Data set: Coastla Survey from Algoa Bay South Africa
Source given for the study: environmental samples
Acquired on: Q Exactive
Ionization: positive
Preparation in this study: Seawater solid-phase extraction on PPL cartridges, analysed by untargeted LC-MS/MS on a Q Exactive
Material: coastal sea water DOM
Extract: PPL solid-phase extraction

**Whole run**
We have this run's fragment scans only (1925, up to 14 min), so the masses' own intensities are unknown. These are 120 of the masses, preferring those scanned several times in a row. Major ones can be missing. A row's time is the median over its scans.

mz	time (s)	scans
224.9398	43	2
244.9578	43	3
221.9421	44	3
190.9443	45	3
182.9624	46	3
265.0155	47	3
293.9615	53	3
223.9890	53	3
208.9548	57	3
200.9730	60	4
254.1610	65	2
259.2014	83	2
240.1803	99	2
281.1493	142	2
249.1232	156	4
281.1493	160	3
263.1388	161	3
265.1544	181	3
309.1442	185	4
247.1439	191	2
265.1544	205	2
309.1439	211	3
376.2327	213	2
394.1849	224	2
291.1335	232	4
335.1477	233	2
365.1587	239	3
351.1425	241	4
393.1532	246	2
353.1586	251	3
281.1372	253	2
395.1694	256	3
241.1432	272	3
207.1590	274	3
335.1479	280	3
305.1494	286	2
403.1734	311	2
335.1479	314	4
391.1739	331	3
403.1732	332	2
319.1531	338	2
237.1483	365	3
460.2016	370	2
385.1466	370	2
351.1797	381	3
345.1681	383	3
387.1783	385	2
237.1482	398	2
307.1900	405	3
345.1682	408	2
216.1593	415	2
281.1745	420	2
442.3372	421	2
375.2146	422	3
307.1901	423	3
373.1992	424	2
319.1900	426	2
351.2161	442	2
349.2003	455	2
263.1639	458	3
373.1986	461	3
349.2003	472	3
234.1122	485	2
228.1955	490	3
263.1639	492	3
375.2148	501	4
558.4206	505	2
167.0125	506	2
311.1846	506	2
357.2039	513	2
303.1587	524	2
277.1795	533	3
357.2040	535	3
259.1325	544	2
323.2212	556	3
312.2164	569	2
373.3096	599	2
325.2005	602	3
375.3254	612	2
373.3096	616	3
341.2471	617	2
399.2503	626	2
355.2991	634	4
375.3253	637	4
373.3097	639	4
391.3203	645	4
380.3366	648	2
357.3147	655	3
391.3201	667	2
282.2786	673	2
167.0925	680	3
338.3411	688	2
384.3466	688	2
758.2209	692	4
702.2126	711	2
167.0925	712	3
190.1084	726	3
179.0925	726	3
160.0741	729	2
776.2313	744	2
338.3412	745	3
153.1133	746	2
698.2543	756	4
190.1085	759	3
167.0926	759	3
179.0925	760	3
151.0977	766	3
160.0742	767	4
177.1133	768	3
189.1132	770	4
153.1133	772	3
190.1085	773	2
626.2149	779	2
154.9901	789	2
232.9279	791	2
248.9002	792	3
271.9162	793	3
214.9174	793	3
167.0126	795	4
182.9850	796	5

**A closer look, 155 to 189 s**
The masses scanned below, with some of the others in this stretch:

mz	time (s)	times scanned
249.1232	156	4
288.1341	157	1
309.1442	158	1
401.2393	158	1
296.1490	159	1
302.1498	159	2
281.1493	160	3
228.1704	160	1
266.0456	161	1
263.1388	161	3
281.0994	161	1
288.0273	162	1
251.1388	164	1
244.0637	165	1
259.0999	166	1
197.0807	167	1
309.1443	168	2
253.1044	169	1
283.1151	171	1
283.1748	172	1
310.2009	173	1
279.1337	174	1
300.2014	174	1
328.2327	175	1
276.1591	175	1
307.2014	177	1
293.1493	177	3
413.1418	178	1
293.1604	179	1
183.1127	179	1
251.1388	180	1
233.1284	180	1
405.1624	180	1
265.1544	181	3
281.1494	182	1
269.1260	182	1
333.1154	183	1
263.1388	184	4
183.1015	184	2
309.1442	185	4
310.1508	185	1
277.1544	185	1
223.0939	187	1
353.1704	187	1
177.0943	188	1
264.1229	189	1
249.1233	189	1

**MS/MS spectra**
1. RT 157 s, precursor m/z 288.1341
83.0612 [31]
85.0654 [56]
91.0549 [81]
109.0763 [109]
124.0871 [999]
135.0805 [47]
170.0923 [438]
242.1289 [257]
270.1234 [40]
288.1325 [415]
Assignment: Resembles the [M+H]+ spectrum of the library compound (O=C(Cc1ccccc1)NC(Cc1cnc[nH]1)C(=O)O, m/z 274.1186); the precursor differs by +CH2. That gives C15H17N3O3 ([M+H]+). Most simply one more CH2 (methylated form or homolog), position undetermined.
Peak assignments: m/z 288.1325 C15H18N3O3+ (precursor); m/z 270.1234 C15H16N3O2+ (loss of H2O); m/z 242.1289 C14H16N3O+ (loss of CH2O2); m/z 170.0923 C7H12N3O2+ (loss of C8H6O); m/z 124.0871 C6H10N3+ (loss of C9H8O3); m/z 109.0763 C6H9N2+ (loss of C9H9NO3); m/z 91.0549 C7H7+ (loss of C8H11N3O3); m/z 83.0612 C4H7N2+

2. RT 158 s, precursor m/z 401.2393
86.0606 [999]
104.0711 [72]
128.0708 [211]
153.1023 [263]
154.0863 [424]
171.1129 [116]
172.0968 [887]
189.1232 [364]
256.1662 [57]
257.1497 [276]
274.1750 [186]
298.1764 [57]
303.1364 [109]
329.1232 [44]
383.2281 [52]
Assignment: Ion C18H33N4O6+, likely [M+H]+ of C18H32N4O6; structure open. Estimated probability 0.93.
Possible structures for C18H32N4O6 [M+H]+ (probability): CC(=O)NCCCC(=O)NCCCC(=O)NCCCC(=O)NCCCC(=O)O (in silico): 0.11; none of these: 0.89
Peak assignments: m/z 298.1764 C14H24N3O4+ (loss of C4H9NO2); m/z 257.1497 C12H21N2O4+ (loss of C6H12N2O2); m/z 256.1662 C12H22N3O3+ (loss of C6H11NO3); m/z 189.1232 C8H17N2O3+; m/z 172.0968 C8H14NO3+; m/z 171.1129 C8H15N2O2+; m/z 154.0863 C8H12NO2+; m/z 153.1023 C8H13N2O+; m/z 128.0708 C6H10NO2+; m/z 104.0711 C4H10NO2+; m/z 86.0606 C4H8NO+

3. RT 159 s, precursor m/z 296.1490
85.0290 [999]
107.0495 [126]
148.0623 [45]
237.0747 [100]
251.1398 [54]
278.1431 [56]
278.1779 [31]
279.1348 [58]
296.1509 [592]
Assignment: Best ion formula, uncertain: C15H22NO5+. This spectrum alone may not be enough to confirm it. Estimated probability 0.78.
Peak assignments: m/z 296.1509 C15H22NO5+ (precursor); m/z 107.0495 C7H7O+ (loss of C8H15NO4); m/z 85.0290 C4H5O2+

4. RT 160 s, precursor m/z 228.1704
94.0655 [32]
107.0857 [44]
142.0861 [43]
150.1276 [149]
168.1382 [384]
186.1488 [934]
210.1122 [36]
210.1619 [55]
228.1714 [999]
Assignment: Best ion formula, uncertain: C11H22N3O2+. Estimated probability 0.80.
Peak assignments: m/z 228.1714 C11H22N3O2+ (precursor); m/z 186.1488 C10H20NO2+ (loss of CH2N2); m/z 168.1382 C10H18NO+ (loss of CH4N2O); m/z 150.1276 C10H16N+ (loss of CH6N2O2); m/z 142.0861 C7H12NO2+ (loss of C4H10N2); m/z 107.0857 C8H11+ (loss of C3H11N3O2)

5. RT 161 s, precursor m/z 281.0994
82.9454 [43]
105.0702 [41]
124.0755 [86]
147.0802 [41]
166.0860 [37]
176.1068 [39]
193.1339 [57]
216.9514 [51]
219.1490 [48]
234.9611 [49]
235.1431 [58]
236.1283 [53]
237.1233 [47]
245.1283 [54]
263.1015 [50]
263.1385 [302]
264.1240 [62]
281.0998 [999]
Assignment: Best ion formula, uncertain: C12H18NaO6+. This spectrum alone may not be enough to confirm it.

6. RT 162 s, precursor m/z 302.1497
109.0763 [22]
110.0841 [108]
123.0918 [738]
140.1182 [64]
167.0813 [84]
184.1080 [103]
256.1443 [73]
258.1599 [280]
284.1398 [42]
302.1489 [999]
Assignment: Ion C16H20N3O3+, likely [M+H]+ of C16H19N3O3; structure open. Estimated probability 0.78.
Peak assignments: m/z 302.1489 C16H20N3O3+ (precursor); m/z 284.1398 C16H18N3O2+ (loss of H2O); m/z 258.1599 C15H20N3O+ (loss of CO2); m/z 256.1443 C15H18N3O+ (loss of CH2O2); m/z 184.1080 C8H14N3O2+ (loss of C8H6O); m/z 167.0813 C8H11N2O2+ (loss of C8H9NO); m/z 140.1182 C7H14N3+ (loss of C9H6O3); m/z 123.0918 C7H11N2+ (loss of C9H9NO3)

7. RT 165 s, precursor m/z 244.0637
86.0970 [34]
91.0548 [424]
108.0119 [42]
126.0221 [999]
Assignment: [M+H]+ of C10H13NO4S; best candidate, uncertain: phenylacetyltaurine, O=C(Cc1ccccc1)NCCS(=O)(=O)O. Estimated probability 0.67.
Possible structures for C10H13NO4S [M+H]+ (probability): phenylacetyltaurine, O=C(Cc1ccccc1)NCCS(=O)(=O)O: 0.67; none of these: 0.33
Peak assignments: m/z 126.0221 C2H8NO3S+ (loss of C8H6O); m/z 108.0119 C2H6NO2S+ (loss of C8H8O2); m/z 91.0548 C7H7+ (loss of C3H7NO4S)

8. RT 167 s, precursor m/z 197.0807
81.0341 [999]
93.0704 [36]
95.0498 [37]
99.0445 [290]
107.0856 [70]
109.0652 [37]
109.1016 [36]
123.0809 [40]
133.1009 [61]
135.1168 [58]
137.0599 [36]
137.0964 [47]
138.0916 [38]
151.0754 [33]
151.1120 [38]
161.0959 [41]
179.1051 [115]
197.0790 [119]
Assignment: The ion is C10H13O4+. Estimated probability 1.00.
Peak assignments: m/z 197.0790 C10H13O4+ (precursor); m/z 123.0809 C8H11O+ (loss of C2H2O3); m/z 107.0856 C8H11+ (loss of C2H2O4); m/z 99.0445 C5H7O2+ (loss of C5H6O2); m/z 81.0341 C5H5O+ (loss of C5H8O3)

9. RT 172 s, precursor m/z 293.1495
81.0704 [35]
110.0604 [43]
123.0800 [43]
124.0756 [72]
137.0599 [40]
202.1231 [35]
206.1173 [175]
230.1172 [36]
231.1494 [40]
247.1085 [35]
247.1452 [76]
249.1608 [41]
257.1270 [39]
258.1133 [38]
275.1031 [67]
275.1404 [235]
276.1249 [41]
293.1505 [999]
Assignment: The ion is C15H21N2O4+. Estimated probability 0.99.
Peak assignments: m/z 293.1505 C15H21N2O4+ (precursor); m/z 275.1404 C15H19N2O3+ (loss of H2O); m/z 258.1133 C15H16NO3+ (loss of H2O + NH3); m/z 249.1608 C14H21N2O2+ (loss of CO2); m/z 247.1452 C14H19N2O2+ (loss of CH2O2); m/z 247.1085 C13H15N2O3+ (loss of C2H6O); m/z 231.1494 C14H19N2O+ (loss of CH2O3); m/z 230.1172 C14H16NO2+ (loss of CH5NO2); m/z 206.1173 C12H16NO2+ (loss of C3H5NO2); m/z 202.1231 C13H16NO+ (loss of C2H5NO3); m/z 137.0599 C8H9O2+ (loss of C7H12N2O2); m/z 124.0756 C7H10NO+ (loss of C8H11NO3); m/z 123.0800 C8H11O+ (loss of C7H10N2O3); m/z 110.0604 C6H8NO+ (loss of C9H13NO3); m/z 81.0704 C6H9+

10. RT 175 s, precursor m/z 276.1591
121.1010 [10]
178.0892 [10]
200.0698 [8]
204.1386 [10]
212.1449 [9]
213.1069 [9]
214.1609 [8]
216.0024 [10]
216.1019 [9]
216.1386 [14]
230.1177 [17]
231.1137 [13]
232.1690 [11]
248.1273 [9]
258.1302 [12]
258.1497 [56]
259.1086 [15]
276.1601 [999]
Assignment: The ion is C16H22NO3+. Estimated probability 0.99.
Possible structures for C16H21NO3 [M+H]+ (probability): Annotine, CC12CC34C5CCCN3CC=CC4(O)C1CC5OC2=O: 0.18; O=C1CC2=C(CCCN3CCC4=CCC(O)CC423)CO1: 0.06; none of these: 0.76
Peak assignments: m/z 276.1601 C16H22NO3+ (precursor); m/z 258.1497 C16H20NO2+ (loss of H2O); m/z 232.1690 C15H22NO+ (loss of CO2); m/z 230.1177 C14H16NO2+ (loss of C2H6O); m/z 216.1386 C14H18NO+ (loss of C2H4O2); m/z 216.1019 C13H14NO2+ (loss of C3H8O); m/z 204.1386 C13H18NO+ (loss of C3H4O2)

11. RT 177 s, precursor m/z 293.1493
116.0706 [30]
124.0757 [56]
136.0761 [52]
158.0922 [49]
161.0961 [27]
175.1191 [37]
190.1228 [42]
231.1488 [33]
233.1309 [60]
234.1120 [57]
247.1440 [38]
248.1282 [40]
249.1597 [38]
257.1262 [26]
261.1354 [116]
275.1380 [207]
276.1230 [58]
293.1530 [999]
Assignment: Neutral losses: NH3 to 276.1230, CO2 to 249.1597, CH3NO to 248.1282, CH2O2 to 247.1440. By mass alone: 158.0922 C6H12N3O2+, 136.0761 C8H10NO+, 124.0757 C7H10NO+, 116.0706 C5H10NO2+. Possible markers: 136.0761 (tyrosine immonium).

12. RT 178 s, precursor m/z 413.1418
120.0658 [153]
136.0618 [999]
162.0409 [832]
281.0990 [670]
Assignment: N6-Threonylcarbamoyladenosine, C15H20N6O8, [M+H]+, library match (level 2). SMILES CC(O)C(NC(=O)Nc1ncnc2c1ncn2C1OC(CO)C(O)C1O)C(=O)O Regioisomers cannot be ruled out by MS2.
Peak assignments: m/z 136.0618 C5H6N5+ protonated adenine; m/z 120.0658 C4H10NO3+

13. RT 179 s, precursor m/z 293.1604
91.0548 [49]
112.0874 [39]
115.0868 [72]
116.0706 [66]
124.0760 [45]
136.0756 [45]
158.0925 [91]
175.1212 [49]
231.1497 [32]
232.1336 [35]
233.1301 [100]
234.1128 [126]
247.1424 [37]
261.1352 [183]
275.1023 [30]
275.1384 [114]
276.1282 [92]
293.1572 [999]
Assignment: Neutral losses: CH4O to 261.1352. By mass alone: 158.0925 C6H12N3O2+, 136.0756 C8H10NO+, 124.0760 C7H10NO+, 116.0706 C5H10NO2+, 115.0868 C5H11N2O+, 112.0874 C5H10N3+, 91.0548 C7H7+. Possible markers: 136.0756 (tyrosine immonium), 91.0548 (benzyl or tropylium).

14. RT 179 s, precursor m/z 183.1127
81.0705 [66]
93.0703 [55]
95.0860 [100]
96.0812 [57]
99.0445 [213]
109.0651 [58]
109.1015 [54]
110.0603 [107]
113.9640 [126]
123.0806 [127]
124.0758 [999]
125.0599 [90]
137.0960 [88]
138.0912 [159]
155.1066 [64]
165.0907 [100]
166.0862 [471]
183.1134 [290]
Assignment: Ion C9H15N2O2+, likely [M+H]+ of C9H14N2O2; structure open. Estimated probability 0.81.
Peak assignments: m/z 183.1134 C9H15N2O2+ (precursor); m/z 166.0862 C9H12NO2+ (loss of NH3); m/z 138.0912 C8H12NO+ (loss of CH3NO); m/z 125.0599 C7H9O2+ (loss of C2H6N2); m/z 124.0758 C7H10NO+ (loss of C2H5NO); m/z 123.0806 C8H11O+ (loss of CH4N2O); m/z 110.0603 C6H8NO+ (loss of C3H7NO); m/z 109.1015 C8H13+ (loss of CH2N2O2); m/z 109.0651 C7H9O+ (loss of C2H6N2O); m/z 99.0445 C5H7O2+ (loss of C4H8N2); m/z 96.0812 C6H10N+ (loss of C3H5NO2); m/z 95.0860 C7H11+ (loss of C2H4N2O2); m/z 93.0703 C7H9+ (loss of C2H6N2O2); m/z 81.0705 C6H9+ (loss of C3H6N2O2)

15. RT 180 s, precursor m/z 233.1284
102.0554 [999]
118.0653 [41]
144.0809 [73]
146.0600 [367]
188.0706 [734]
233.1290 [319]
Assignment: The ion is C13H17N2O2+. Estimated probability 1.00. Likely class: Indoles and derivatives.
Peak assignments: m/z 233.1290 C13H17N2O2+ (precursor); m/z 188.0706 C11H10NO2+ (loss of C2H7N); m/z 146.0600 C9H8NO+ (loss of C4H9NO); m/z 144.0809 C10H10N+ (loss of C3H7NO2); m/z 118.0653 C8H8N+ (loss of C5H9NO2); m/z 102.0554 C4H8NO2+ (loss of C9H9N)

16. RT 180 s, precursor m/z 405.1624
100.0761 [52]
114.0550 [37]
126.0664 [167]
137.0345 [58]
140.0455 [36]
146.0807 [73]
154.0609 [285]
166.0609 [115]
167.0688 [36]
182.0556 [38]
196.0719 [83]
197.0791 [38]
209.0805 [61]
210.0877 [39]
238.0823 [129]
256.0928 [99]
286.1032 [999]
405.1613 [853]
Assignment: By mass alone: 166.0609 C7H8N3O2+, 154.0609 C6H8N3O2+, 126.0664 C5H8N3O+, 100.0761 C5H10NO+. Tentative formulas, best first: C16H21N8O5+ 0.49.

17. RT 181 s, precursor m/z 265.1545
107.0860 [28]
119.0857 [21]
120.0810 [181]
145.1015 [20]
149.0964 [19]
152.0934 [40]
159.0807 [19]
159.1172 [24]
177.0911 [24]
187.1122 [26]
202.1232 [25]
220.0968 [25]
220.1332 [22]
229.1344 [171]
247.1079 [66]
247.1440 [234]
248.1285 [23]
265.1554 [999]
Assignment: The ion is C14H21N2O3+. Estimated probability 0.99.
Peak assignments: m/z 265.1554 C14H21N2O3+ (precursor); m/z 248.1285 C14H18NO3+ (loss of NH3); m/z 247.1440 C14H19N2O2+ (loss of H2O); m/z 229.1344 C14H17N2O+ (loss of 2 H2O); m/z 220.1332 C13H18NO2+ (loss of CH3NO); m/z 220.0968 C12H14NO3+ (loss of C2H7N); m/z 202.1232 C13H16NO+ (loss of CH5NO2); m/z 187.1122 C13H15O+ (loss of CH6N2O2); m/z 177.0911 C11H13O2+ (loss of C3H8N2O); m/z 159.0807 C11H11O+ (loss of C3H10N2O2); m/z 149.0964 C10H13O+ (loss of C4H8N2O2); m/z 120.0810 C8H10N+ (loss of C6H11NO3); m/z 119.0857 C9H11+ (loss of C5H10N2O3); m/z 107.0860 C8H11+ (loss of C6H10N2O3)

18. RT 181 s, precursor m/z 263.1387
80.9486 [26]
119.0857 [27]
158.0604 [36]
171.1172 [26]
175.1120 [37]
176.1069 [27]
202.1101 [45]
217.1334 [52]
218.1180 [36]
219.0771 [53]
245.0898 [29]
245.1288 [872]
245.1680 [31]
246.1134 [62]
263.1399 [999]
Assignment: The ion is C14H19N2O3+. Estimated probability 0.97.
Peak assignments: m/z 263.1399 C14H19N2O3+ (precursor); m/z 246.1134 C14H16NO3+ (loss of NH3); m/z 245.1288 C14H17N2O2+ (loss of H2O); m/z 219.0771 C11H11N2O3+ (loss of C3H8); m/z 218.1180 C13H16NO2+ (loss of CH3NO); m/z 217.1334 C13H17N2O+ (loss of CH2O2); m/z 175.1120 C12H15O+ (loss of C2H4N2O2); m/z 158.0604 C10H8NO+ (loss of C4H11NO2)

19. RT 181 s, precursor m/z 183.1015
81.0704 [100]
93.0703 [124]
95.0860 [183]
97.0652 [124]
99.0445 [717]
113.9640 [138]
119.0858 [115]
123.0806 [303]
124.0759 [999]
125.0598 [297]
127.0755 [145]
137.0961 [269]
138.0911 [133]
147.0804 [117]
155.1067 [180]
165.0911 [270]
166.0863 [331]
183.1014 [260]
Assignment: Ion C10H15O3+, likely [M+H]+ of C10H14O3; structure open. Estimated probability 0.74.
Peak assignments: m/z 183.1014 C10H15O3+ (precursor); m/z 165.0911 C10H13O2+ (loss of H2O); m/z 155.1067 C9H15O2+ (loss of CO); m/z 147.0804 C10H11O+ (loss of 2 H2O); m/z 137.0961 C9H13O+ (loss of CH2O2); m/z 127.0755 C7H11O2+ (loss of C3H4O); m/z 125.0598 C7H9O2+ (loss of C3H6O); m/z 123.0806 C8H11O+ (loss of C2H4O2); m/z 119.0858 C9H11+ (loss of CH2O2 + H2O); m/z 99.0445 C5H7O2+ (loss of C5H8O); m/z 97.0652 C6H9O+ (loss of C4H6O2); m/z 95.0860 C7H11+ (loss of C3H4O3); m/z 93.0703 C7H9+ (loss of C3H6O3); m/z 81.0704 C6H9+ (loss of C4H6O3)

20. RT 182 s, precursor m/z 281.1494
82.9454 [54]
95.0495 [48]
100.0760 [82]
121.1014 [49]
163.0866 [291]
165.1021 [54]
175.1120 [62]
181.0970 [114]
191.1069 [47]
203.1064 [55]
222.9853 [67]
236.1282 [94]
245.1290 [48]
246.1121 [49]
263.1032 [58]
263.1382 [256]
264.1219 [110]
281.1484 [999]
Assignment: The ion is C14H21N2O4+. Estimated probability 0.91.
Peak assignments: m/z 281.1484 C14H21N2O4+ (precursor); m/z 246.1121 C14H16NO3+ (loss of H2O + NH3); m/z 245.1290 C14H17N2O2+ (loss of 2 H2O); m/z 236.1282 C13H18NO3+ (loss of CH3NO); m/z 203.1064 C13H15O2+ (loss of CH6N2O2); m/z 191.1069 C12H15O2+ (loss of C2H6N2O2); m/z 181.0970 C9H13N2O2+ (loss of C5H8O2); m/z 175.1120 C12H15O+ (loss of C2H6N2O3); m/z 165.1021 C9H13N2O+ (loss of C5H8O3); m/z 163.0866 C9H11N2O+ (loss of C5H10O3); m/z 100.0760 C5H10NO+ (loss of C9H11NO3); m/z 95.0495 C6H7O+ (loss of C8H14N2O3)

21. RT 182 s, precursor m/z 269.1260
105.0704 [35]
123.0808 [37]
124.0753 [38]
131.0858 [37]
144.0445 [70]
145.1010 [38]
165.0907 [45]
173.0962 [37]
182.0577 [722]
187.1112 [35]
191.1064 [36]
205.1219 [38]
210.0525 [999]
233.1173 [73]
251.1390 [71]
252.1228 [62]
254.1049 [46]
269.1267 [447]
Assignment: Best ion formula, uncertain: C14H18N2NaO2+. Estimated probability 0.73.
Peak assignments: m/z 269.1267 C14H18N2NaO2+ (precursor); m/z 210.0525 C11H9NNaO2+ (loss of C3H9N); m/z 182.0577 C10H9NNaO+ (loss of C4H9NO); m/z 165.0907 C10H13O2+ (loss of C4H5N2Na); m/z 144.0445 C9H6NO+ (loss of C5H12NNaO)

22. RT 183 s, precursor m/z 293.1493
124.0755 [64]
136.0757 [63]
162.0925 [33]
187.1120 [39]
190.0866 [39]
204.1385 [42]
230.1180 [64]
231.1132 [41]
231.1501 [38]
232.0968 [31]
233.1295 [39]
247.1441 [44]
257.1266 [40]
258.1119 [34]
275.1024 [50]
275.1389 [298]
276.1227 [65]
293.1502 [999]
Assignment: The ion is C15H21N2O4+. Estimated probability 1.00.
Peak assignments: m/z 293.1502 C15H21N2O4+ (precursor); m/z 276.1227 C15H18NO4+ (loss of NH3); m/z 275.1389 C15H19N2O3+ (loss of H2O); m/z 247.1441 C14H19N2O2+ (loss of CH2O2); m/z 233.1295 C13H17N2O2+ (loss of C2H4O2); m/z 232.0968 C13H14NO3+ (loss of C2H7NO); m/z 231.1501 C14H19N2O+ (loss of CH2O3); m/z 231.1132 C13H15N2O2+ (loss of C2H6O2); m/z 230.1180 C14H16NO2+ (loss of CH5NO2); m/z 204.1385 C13H18NO+ (loss of C2H3NO3); m/z 190.0866 C11H12NO2+ (loss of C4H9NO2); m/z 187.1120 C13H15O+ (loss of C2H6N2O3); m/z 162.0925 C10H12NO+ (loss of C5H9NO3); m/z 136.0757 C8H10NO+ (loss of C7H11NO3); m/z 124.0755 C7H10NO+ (loss of C8H11NO3)

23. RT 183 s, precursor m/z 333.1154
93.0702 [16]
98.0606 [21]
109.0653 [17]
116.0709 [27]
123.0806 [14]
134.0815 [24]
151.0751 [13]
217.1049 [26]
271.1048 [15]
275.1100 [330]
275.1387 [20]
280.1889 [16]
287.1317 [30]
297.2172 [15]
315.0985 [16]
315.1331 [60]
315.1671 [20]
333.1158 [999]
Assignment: Best ion formula, uncertain: C12H22NaO9+. Estimated probability 0.58.
Peak assignments: m/z 333.1158 C12H22NaO9+ (precursor); m/z 275.1100 C10H20NaO7+ (loss of C2H2O2); m/z 217.1049 C8H18NaO5+ (loss of C4H4O4); m/z 151.0751 C9H11O2+; m/z 123.0806 C8H11O+; m/z 109.0653 C7H9O+; m/z 93.0702 C7H9+

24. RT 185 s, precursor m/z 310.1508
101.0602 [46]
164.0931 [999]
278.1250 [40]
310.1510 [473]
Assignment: The ion is C13H20N5O4+. Estimated probability 0.99.
Peak assignments: m/z 310.1510 C13H20N5O4+ (precursor); m/z 278.1250 C12H16N5O3+ (loss of CH4O); m/z 164.0931 C7H10N5+ (loss of C6H10O4); m/z 101.0602 C5H9O2+

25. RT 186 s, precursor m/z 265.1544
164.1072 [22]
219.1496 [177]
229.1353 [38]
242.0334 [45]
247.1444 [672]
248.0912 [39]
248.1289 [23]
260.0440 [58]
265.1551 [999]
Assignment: The ion is C14H21N2O3+. Estimated probability 1.00.
Peak assignments: m/z 265.1551 C14H21N2O3+ (precursor); m/z 247.1444 C14H19N2O2+ (loss of H2O); m/z 219.1496 C13H19N2O+ (loss of CH2O2)

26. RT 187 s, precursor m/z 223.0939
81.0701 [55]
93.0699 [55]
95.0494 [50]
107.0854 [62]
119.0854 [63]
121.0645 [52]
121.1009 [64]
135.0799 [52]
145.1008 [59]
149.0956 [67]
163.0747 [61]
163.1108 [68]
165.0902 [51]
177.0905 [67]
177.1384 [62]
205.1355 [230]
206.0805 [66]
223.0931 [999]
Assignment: The ion is C10H16NaO4+. Another ion of the same compound would help confirm this.

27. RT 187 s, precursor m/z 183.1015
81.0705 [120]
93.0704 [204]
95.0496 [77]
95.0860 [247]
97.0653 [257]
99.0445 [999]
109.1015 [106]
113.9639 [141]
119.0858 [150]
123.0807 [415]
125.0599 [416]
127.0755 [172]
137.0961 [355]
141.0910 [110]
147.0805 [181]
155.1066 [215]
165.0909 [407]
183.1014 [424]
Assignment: The ion is C10H15O3+. Estimated probability 1.00.
Peak assignments: m/z 183.1014 C10H15O3+ (precursor); m/z 165.0909 C10H13O2+ (loss of H2O); m/z 155.1066 C9H15O2+ (loss of CO); m/z 147.0805 C10H11O+ (loss of 2 H2O); m/z 141.0910 C8H13O2+ (loss of C2H2O); m/z 137.0961 C9H13O+ (loss of CH2O2); m/z 127.0755 C7H11O2+ (loss of C3H4O); m/z 125.0599 C7H9O2+ (loss of C3H6O); m/z 123.0807 C8H11O+ (loss of C2H4O2); m/z 119.0858 C9H11+ (loss of CH2O2 + H2O); m/z 109.1015 C8H13+ (loss of C2H2O3); m/z 99.0445 C5H7O2+ (loss of C5H8O); m/z 97.0653 C6H9O+ (loss of C4H6O2); m/z 95.0860 C7H11+ (loss of C3H4O3); m/z 95.0496 C6H7O+ (loss of C4H8O2); m/z 93.0704 C7H9+ (loss of C3H6O3); m/z 81.0705 C6H9+ (loss of C4H6O3)

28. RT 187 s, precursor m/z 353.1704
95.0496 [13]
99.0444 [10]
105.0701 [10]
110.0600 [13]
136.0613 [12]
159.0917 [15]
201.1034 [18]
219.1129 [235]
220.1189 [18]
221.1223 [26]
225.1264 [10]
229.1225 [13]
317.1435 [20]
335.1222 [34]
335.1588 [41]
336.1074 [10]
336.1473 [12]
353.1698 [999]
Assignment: Best ion formula, uncertain: C17H25N2O6+. Estimated probability 0.81.
Peak assignments: m/z 353.1698 C17H25N2O6+ (precursor); m/z 229.1225 C15H17O2+ (loss of C2H8N2O4); m/z 219.1129 C12H15N2O2+ (loss of C5H10O4); m/z 201.1034 C12H13N2O+ (loss of C5H12O5); m/z 159.0917 C10H11N2+ (loss of C7H14O6); m/z 136.0613 C4H10NO4+; m/z 110.0600 C6H8NO+; m/z 105.0701 C8H9+; m/z 99.0444 C5H7O2+; m/z 95.0496 C6H7O+

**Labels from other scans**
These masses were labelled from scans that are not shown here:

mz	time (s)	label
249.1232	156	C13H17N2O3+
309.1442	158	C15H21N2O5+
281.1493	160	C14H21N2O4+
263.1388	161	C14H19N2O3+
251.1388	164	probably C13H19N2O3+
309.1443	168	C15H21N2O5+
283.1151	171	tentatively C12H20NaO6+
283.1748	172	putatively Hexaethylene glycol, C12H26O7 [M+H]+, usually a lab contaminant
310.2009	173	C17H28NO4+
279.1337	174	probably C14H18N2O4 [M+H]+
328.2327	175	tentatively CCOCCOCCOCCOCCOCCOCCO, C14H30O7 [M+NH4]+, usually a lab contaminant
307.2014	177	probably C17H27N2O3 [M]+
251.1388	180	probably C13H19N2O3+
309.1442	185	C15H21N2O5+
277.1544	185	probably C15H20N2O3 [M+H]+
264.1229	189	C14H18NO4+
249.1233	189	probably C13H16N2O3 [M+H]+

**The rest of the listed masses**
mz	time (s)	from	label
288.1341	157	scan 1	probably C15H17N3O3 [M+H]+
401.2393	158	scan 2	probably C18H32N4O6 [M+H]+
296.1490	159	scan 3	tentatively C15H22NO5+
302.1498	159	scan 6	probably C16H19N3O3 [M+H]+
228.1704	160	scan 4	tentatively C11H22N3O2+
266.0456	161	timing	probably [M+Na]+ of the molecule that gives 244.0637 (tentatively phenylacetyltaurine)
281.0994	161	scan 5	tentatively C12H18NaO6+
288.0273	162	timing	probably [M+2Na-H]+ of the molecule that gives 244.0637 (tentatively phenylacetyltaurine)
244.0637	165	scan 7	tentatively phenylacetyltaurine, C10H13NO4S [M+H]+
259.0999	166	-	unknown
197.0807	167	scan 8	C10H13O4+
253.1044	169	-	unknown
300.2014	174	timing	probably [M+NH4]+ of the molecule that gives 283.1748 (putatively Hexaethylene glycol), usually a lab contaminant
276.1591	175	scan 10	C16H22NO3+
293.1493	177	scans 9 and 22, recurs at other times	C15H21N2O4+ (perhaps background, or a peak's tail)
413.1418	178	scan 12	putatively N6-Threonylcarbamoyladenosine, C15H20N6O8 [M+H]+
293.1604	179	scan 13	unknown
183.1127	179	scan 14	probably C9H14N2O2 [M+H]+
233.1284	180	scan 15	C13H17N2O2+
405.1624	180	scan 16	unknown
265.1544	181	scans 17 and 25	C14H21N2O3+
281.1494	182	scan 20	C14H21N2O4+
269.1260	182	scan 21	tentatively C14H18N2NaO2+
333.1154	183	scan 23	tentatively C12H22NaO9+
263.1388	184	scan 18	C14H19N2O3+
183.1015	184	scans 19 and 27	probably C10H14O3 [M+H]+
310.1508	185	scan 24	C13H20N5O4+
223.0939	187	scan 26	probably C10H16NaO4+
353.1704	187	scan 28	tentatively C17H25N2O6+
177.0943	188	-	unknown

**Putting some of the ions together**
- At 165 s, 3 masses probably come from one molecule, tentatively phenylacetyltaurine (C10H13NO4S): 244.0637 [M+H]+, 266.0456 [M+Na]+ and 288.0273 [M+2Na-H]+.
- At 172 s, 2 masses probably come from one molecule, putatively Hexaethylene glycol (C12H26O7), usually a lab contaminant: 283.1748 [M+H]+ and 300.2014 [M+NH4]+.